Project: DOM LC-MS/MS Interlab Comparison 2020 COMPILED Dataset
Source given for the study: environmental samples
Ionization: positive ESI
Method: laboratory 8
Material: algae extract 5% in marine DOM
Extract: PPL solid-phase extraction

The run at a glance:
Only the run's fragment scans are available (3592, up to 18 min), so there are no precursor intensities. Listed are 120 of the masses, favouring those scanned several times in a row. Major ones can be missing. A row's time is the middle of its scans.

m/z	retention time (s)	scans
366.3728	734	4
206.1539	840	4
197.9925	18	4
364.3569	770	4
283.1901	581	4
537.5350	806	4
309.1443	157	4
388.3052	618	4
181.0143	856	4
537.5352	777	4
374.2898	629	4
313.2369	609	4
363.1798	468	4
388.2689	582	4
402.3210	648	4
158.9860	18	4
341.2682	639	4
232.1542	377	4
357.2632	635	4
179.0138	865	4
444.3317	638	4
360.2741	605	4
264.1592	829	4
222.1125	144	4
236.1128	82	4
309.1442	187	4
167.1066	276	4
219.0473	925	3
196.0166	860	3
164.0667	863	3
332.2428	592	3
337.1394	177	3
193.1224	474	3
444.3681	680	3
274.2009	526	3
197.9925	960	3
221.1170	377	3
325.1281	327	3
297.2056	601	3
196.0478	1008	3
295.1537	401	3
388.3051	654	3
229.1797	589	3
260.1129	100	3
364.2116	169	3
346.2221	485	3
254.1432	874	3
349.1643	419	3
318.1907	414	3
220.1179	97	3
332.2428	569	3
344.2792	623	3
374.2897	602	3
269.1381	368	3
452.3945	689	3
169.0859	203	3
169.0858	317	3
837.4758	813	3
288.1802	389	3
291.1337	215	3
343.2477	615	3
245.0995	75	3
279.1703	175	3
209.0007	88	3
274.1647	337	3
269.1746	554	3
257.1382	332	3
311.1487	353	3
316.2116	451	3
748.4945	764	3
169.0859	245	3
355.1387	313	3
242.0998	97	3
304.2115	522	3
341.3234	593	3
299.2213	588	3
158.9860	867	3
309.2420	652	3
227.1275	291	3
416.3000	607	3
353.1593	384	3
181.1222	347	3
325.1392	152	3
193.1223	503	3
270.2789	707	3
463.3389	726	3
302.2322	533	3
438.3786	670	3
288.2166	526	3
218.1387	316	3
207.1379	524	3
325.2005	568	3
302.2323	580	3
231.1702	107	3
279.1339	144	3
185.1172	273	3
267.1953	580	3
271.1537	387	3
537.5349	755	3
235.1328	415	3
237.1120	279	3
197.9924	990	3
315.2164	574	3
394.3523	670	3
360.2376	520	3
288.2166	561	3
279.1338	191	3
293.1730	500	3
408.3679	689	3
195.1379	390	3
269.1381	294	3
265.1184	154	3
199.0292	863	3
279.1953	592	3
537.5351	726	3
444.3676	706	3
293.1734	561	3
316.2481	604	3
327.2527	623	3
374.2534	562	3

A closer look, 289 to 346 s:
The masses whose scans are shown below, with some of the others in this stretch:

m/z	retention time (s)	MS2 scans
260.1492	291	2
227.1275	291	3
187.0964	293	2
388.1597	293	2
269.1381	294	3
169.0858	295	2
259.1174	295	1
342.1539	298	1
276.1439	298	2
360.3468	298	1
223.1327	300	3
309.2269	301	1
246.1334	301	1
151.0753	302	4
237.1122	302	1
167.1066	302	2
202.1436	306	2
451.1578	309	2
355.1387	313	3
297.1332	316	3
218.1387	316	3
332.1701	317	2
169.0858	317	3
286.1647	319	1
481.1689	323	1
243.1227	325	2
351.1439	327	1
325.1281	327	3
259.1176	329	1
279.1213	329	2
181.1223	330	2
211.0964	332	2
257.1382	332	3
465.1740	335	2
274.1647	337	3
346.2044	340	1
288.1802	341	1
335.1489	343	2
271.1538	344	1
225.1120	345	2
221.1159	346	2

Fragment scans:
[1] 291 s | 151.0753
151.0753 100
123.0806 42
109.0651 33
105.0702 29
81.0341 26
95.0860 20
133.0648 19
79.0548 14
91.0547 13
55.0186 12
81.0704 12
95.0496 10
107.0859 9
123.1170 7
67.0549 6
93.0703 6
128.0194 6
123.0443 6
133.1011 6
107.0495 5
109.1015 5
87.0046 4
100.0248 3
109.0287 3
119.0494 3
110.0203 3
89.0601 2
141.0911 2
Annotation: The ion is C9H11O2+.
Peak assignments:
m/z 55.0186 C3H3O+
m/z 67.0549 C5H7+
m/z 79.0548 C6H7+
m/z 81.0341 C5H5O+
m/z 81.0704 C6H9+
m/z 91.0547 C7H7+
m/z 93.0703 C7H9+
m/z 95.0496 C6H7O+
m/z 95.0860 C7H11+
m/z 105.0702 C8H9+
m/z 107.0495 C7H7O+
m/z 107.0859 C8H11+
m/z 109.0287 C6H5O2+
m/z 109.0651 C7H9O+
m/z 119.0494 C8H7O+
m/z 123.0443 C7H7O2+
m/z 123.0806 C8H11O+
m/z 133.0648 C9H9O+
m/z 151.0753 C9H11O2+ precursor

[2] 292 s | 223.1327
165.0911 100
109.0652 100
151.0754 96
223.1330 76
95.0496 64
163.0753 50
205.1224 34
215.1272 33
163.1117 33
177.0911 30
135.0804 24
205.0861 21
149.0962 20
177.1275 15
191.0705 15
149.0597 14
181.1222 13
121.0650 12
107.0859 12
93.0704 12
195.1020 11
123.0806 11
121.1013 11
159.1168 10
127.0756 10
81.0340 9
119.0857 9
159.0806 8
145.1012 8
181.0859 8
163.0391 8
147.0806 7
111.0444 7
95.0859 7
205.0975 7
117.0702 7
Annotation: The ion is C13H19O3+.
Peak assignments:
m/z 81.0340 C5H5O+
m/z 93.0704 C7H9+
m/z 95.0496 C6H7O+
m/z 95.0859 C7H11+
m/z 107.0859 C8H11+
m/z 109.0652 C7H9O+
m/z 111.0444 C6H7O2+
m/z 117.0702 C9H9+
m/z 119.0857 C9H11+
m/z 121.0650 C8H9O+
m/z 121.1013 C9H13+
m/z 123.0806 C8H11O+
m/z 127.0756 C7H11O2+
m/z 135.0804 C9H11O+
m/z 145.1012 C11H13+
m/z 147.0806 C10H11O+
m/z 149.0597 C9H9O2+
m/z 149.0962 C10H13O+
m/z 151.0754 C9H11O2+
m/z 159.0806 C11H11O+
m/z 159.1168 C12H15+
m/z 163.0753 C10H11O2+
m/z 163.1117 C11H15O+
m/z 165.0911 C10H13O2+
m/z 177.0911 C11H13O2+
m/z 177.1275 C12H17O+
m/z 181.0859 C10H13O3+
m/z 181.1222 C11H17O2+
m/z 195.1020 C11H15O3+
m/z 205.1224 C13H17O2+
m/z 223.1330 C13H19O3+ precursor

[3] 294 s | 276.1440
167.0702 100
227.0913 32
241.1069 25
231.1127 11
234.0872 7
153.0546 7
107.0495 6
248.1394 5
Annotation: C12H22NO6+; most likely C12H18O6 as [M+NH4]+. No structure assigned.
Peak assignments:
m/z 107.0495 C7H7O+
m/z 167.0702 C9H11O3+
m/z 227.0913 C11H15O5+
m/z 241.1069 C12H17O5+

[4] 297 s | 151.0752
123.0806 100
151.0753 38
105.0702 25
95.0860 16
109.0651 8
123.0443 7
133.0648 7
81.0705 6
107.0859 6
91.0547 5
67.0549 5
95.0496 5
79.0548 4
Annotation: The ion is C9H11O2+.
Peak assignments:
m/z 67.0549 C5H7+
m/z 79.0548 C6H7+
m/z 81.0705 C6H9+
m/z 91.0547 C7H7+
m/z 95.0496 C6H7O+
m/z 95.0860 C7H11+
m/z 105.0702 C8H9+
m/z 107.0859 C8H11+
m/z 109.0651 C7H9O+
m/z 123.0443 C7H7O2+
m/z 123.0806 C8H11O+
m/z 133.0648 C9H9O+
m/z 151.0753 C9H11O2+ precursor

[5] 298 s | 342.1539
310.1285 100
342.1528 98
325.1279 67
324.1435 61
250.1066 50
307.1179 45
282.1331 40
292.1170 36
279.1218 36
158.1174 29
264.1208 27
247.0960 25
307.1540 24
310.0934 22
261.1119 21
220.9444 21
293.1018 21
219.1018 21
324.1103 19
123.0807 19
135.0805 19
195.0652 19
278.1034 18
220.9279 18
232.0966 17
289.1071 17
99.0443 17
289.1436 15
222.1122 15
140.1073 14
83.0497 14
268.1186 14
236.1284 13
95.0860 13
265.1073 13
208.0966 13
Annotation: Mass differences fit NH3 to 325.1279, H2O to 324.1435, CH4O to 310.1285, H2O + NH3 to 307.1179. Low-mass fragments fit 158.1174 C8H16NO2+, 140.1073 C8H14NO+, 135.0805 C9H11O+, 123.0807 C8H11O+, 99.0443 C5H7O2+, 95.0860 C7H11+, 83.0497 C5H7O+.

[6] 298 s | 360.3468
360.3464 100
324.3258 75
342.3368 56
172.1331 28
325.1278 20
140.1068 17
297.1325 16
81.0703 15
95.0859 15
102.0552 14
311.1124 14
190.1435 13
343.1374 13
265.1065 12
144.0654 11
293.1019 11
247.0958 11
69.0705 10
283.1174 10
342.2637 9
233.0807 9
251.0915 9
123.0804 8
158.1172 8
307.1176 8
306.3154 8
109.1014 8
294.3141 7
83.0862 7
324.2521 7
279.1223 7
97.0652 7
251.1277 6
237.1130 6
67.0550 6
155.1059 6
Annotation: Tentative composition C21H46NO3+.
Peak assignments:
m/z 67.0550 C5H7+
m/z 69.0705 C5H9+
m/z 81.0703 C6H9+
m/z 83.0862 C6H11+
m/z 95.0859 C7H11+
m/z 97.0652 C6H9O+
m/z 102.0552 C4H8NO2+
m/z 109.1014 C8H13+
m/z 123.0804 C8H11O+
m/z 140.1068 C8H14NO+
m/z 158.1172 C8H16NO2+
m/z 172.1331 C9H18NO2+
m/z 190.1435 C9H20NO3+
m/z 306.3154 C21H40N+
m/z 324.3258 C21H42NO+
m/z 342.3368 C21H44NO2+
m/z 360.3464 C21H46NO3+ precursor

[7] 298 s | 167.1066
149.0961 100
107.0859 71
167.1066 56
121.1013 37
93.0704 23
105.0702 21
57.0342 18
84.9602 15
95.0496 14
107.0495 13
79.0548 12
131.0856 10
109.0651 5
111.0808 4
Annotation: The ion is C10H15O2+. May be an in-source fragment.
Peak assignments:
m/z 57.0342 C3H5O+
m/z 79.0548 C6H7+
m/z 93.0704 C7H9+
m/z 95.0496 C6H7O+
m/z 105.0702 C8H9+
m/z 107.0495 C7H7O+
m/z 107.0859 C8H11+
m/z 109.0651 C7H9O+
m/z 111.0808 C7H11O+
m/z 121.1013 C9H13+
m/z 131.0856 C10H11+
m/z 149.0961 C10H13O+
m/z 167.1066 C10H15O2+ precursor

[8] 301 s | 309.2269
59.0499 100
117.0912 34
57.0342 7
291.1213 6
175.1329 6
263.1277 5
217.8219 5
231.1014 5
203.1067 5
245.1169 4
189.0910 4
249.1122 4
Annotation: C15H33O6+; most likely C15H32O6 as [M+H]+. No structure assigned. Class: Organooxygen compounds. This scan alone may not settle the call.
Peak assignments:
m/z 57.0342 C3H5O+
m/z 59.0499 C3H7O+
m/z 117.0912 C6H13O2+
m/z 175.1329 C9H19O3+

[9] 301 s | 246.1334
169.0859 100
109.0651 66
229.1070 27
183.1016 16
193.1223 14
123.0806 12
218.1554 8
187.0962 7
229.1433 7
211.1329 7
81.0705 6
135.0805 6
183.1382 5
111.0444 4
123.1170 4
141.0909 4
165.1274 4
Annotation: C11H20NO5+; most likely C11H16O5 as [M+NH4]+. No structure assigned.
Peak assignments:
m/z 81.0705 C6H9+
m/z 109.0651 C7H9O+
m/z 111.0444 C6H7O2+
m/z 123.0806 C8H11O+
m/z 123.1170 C9H15+
m/z 135.0805 C9H11O+
m/z 141.0909 C8H13O2+
m/z 169.0859 C9H13O3+
m/z 183.1016 C10H15O3+
m/z 187.0962 C9H15O4+
m/z 229.1070 C11H17O5+

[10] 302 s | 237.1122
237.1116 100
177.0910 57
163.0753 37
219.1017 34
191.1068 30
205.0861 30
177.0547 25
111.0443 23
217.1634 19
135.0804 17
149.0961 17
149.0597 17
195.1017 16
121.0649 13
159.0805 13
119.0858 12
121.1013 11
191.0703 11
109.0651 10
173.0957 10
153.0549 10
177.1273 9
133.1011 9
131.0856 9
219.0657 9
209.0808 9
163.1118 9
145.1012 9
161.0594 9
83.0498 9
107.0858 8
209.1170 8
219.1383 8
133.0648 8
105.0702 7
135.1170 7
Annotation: The ion is C13H17O4+.
Peak assignments:
m/z 83.0498 C5H7O+
m/z 105.0702 C8H9+
m/z 107.0858 C8H11+
m/z 109.0651 C7H9O+
m/z 111.0443 C6H7O2+
m/z 119.0858 C9H11+
m/z 121.0649 C8H9O+
m/z 121.1013 C9H13+
m/z 131.0856 C10H11+
m/z 133.0648 C9H9O+
m/z 133.1011 C10H13+
m/z 135.0804 C9H11O+
m/z 135.1170 C10H15+
m/z 145.1012 C11H13+
m/z 149.0597 C9H9O2+
m/z 149.0961 C10H13O+
m/z 153.0549 C8H9O3+
m/z 159.0805 C11H11O+
m/z 161.0594 C10H9O2+
m/z 163.0753 C10H11O2+
m/z 163.1118 C11H15O+
m/z 173.0957 C12H13O+
m/z 177.0547 C10H9O3+
m/z 177.0910 C11H13O2+
m/z 191.0703 C11H11O3+
m/z 191.1068 C12H15O2+
m/z 195.1017 C11H15O3+
m/z 205.0861 C12H13O3+
m/z 209.0808 C11H13O4+
m/z 209.1170 C12H17O3+
m/z 219.1017 C13H15O3+
m/z 237.1116 C13H17O4+ precursor

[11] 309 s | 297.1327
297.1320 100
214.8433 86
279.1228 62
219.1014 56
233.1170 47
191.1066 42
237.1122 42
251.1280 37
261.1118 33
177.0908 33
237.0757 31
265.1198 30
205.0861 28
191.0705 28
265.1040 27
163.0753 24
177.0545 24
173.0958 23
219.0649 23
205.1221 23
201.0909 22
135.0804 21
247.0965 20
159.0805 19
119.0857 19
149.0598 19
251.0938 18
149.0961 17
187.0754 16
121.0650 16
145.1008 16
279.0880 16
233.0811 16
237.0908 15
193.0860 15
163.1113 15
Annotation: Tentative composition C15H21O6+.
Peak assignments:
m/z 119.0857 C9H11+
m/z 121.0650 C8H9O+
m/z 135.0804 C9H11O+
m/z 145.1008 C11H13+
m/z 149.0598 C9H9O2+
m/z 149.0961 C10H13O+
m/z 159.0805 C11H11O+
m/z 163.0753 C10H11O2+
m/z 163.1113 C11H15O+
m/z 173.0958 C12H13O+
m/z 177.0545 C10H9O3+
m/z 177.0908 C11H13O2+
m/z 187.0754 C12H11O2+
m/z 191.0705 C11H11O3+
m/z 191.1066 C12H15O2+
m/z 193.0860 C11H13O3+
m/z 201.0909 C13H13O2+
m/z 205.0861 C12H13O3+
m/z 205.1221 C13H17O2+
m/z 219.0649 C12H11O4+
m/z 219.1014 C13H15O3+
m/z 233.0811 C13H13O4+
m/z 233.1170 C14H17O3+
m/z 237.0757 C12H13O5+
m/z 237.1122 C13H17O4+
m/z 247.0965 C14H15O4+
m/z 251.1280 C14H19O4+
m/z 261.1118 C15H17O4+
m/z 279.1228 C15H19O5+
m/z 297.1320 C15H21O6+ precursor

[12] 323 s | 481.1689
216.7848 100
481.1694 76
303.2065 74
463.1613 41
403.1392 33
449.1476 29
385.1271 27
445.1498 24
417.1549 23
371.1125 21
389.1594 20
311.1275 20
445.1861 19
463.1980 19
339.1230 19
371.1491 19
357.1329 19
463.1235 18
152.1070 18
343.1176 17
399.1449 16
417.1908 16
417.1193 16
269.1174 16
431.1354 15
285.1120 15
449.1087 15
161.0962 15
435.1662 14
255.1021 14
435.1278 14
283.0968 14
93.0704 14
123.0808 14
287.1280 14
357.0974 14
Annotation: Mass differences fit 2 H2O to 445.1498, C2H6O to 435.1278, CH2O2 + H2O to 417.1549. Low-mass fragments fit 152.1070 C9H14NO+, 123.0808 C8H11O+, 93.0704 C7H9+.

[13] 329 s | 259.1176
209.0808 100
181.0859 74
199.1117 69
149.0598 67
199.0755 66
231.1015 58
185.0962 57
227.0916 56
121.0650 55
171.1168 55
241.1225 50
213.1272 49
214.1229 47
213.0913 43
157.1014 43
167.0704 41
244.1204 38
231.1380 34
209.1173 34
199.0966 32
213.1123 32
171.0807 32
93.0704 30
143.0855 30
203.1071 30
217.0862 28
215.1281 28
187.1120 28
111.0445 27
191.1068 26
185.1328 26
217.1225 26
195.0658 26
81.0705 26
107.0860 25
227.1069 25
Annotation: Tentative composition C12H19O6+.

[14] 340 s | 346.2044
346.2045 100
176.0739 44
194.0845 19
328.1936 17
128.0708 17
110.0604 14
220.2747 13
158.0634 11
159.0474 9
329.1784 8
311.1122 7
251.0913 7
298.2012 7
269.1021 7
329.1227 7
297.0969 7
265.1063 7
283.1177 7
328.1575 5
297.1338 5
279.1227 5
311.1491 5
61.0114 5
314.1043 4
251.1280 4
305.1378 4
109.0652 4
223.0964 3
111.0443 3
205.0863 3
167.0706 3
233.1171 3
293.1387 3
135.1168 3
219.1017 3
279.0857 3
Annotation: Mass differences fit NH3 to 329.1784, H2O to 328.1936, CH4S to 298.2012. Low-mass fragments fit 135.1168 C10H15+, 128.0708 C6H10NO2+, 111.0443 C6H7O2+, 110.0604 C6H8NO+, 109.0652 C7H9O+.

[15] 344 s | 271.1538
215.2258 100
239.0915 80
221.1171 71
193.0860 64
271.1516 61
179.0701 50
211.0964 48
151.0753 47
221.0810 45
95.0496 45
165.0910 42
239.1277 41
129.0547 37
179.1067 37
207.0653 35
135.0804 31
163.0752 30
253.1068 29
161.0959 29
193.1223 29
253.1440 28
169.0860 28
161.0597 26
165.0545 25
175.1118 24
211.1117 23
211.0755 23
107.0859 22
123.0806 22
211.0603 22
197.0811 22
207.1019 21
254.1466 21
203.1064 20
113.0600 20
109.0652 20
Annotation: Mass differences fit H2O to 253.1440, CH4O to 239.1277. Low-mass fragments fit 135.0804 C9H11O+, 129.0547 C6H9O3+, 123.0806 C8H11O+, 113.0600 C6H9O2+, 109.0652 C7H9O+, 107.0859 C8H11+, 95.0496 C6H7O+.

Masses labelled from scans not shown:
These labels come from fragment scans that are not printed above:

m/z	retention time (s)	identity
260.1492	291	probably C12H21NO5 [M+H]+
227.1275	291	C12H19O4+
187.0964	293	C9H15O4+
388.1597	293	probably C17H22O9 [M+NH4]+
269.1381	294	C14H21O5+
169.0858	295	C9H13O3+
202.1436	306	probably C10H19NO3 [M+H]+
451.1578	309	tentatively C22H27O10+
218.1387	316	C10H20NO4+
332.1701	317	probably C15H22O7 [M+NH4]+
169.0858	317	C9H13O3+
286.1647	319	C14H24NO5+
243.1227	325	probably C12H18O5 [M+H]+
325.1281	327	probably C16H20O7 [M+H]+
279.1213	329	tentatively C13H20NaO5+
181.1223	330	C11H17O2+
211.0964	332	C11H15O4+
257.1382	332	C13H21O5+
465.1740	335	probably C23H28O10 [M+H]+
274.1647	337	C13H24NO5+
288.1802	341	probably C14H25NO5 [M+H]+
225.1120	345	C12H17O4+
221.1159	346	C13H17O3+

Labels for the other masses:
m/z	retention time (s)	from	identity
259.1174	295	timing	probably [M+H]+ of the molecule that gives 276.1439 (C12H18O6)
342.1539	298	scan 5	no label
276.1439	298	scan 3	probably C12H18O6 [M+NH4]+
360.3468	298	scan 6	tentatively C21H46NO3+
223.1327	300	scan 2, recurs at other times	C13H19O3+ (perhaps background, or a peak's tail)
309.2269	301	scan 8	probably C15H32O6 [M+H]+
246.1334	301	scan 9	probably C11H16O5 [M+NH4]+
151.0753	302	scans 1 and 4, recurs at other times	C9H11O2+ (perhaps background, or a peak's tail)
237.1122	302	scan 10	C13H17O4+
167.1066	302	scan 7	C10H15O2+
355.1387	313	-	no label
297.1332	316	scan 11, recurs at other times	tentatively C15H21O6+ (perhaps background, or a peak's tail)
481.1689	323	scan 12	no label
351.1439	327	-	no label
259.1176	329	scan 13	tentatively C12H19O6+
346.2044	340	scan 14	no label
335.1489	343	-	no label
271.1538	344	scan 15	no label

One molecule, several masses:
- At 298 s, 2 masses probably come from one molecule, C12H18O6: 276.1439 [M+NH4]+ and 259.1174 [M+H]+.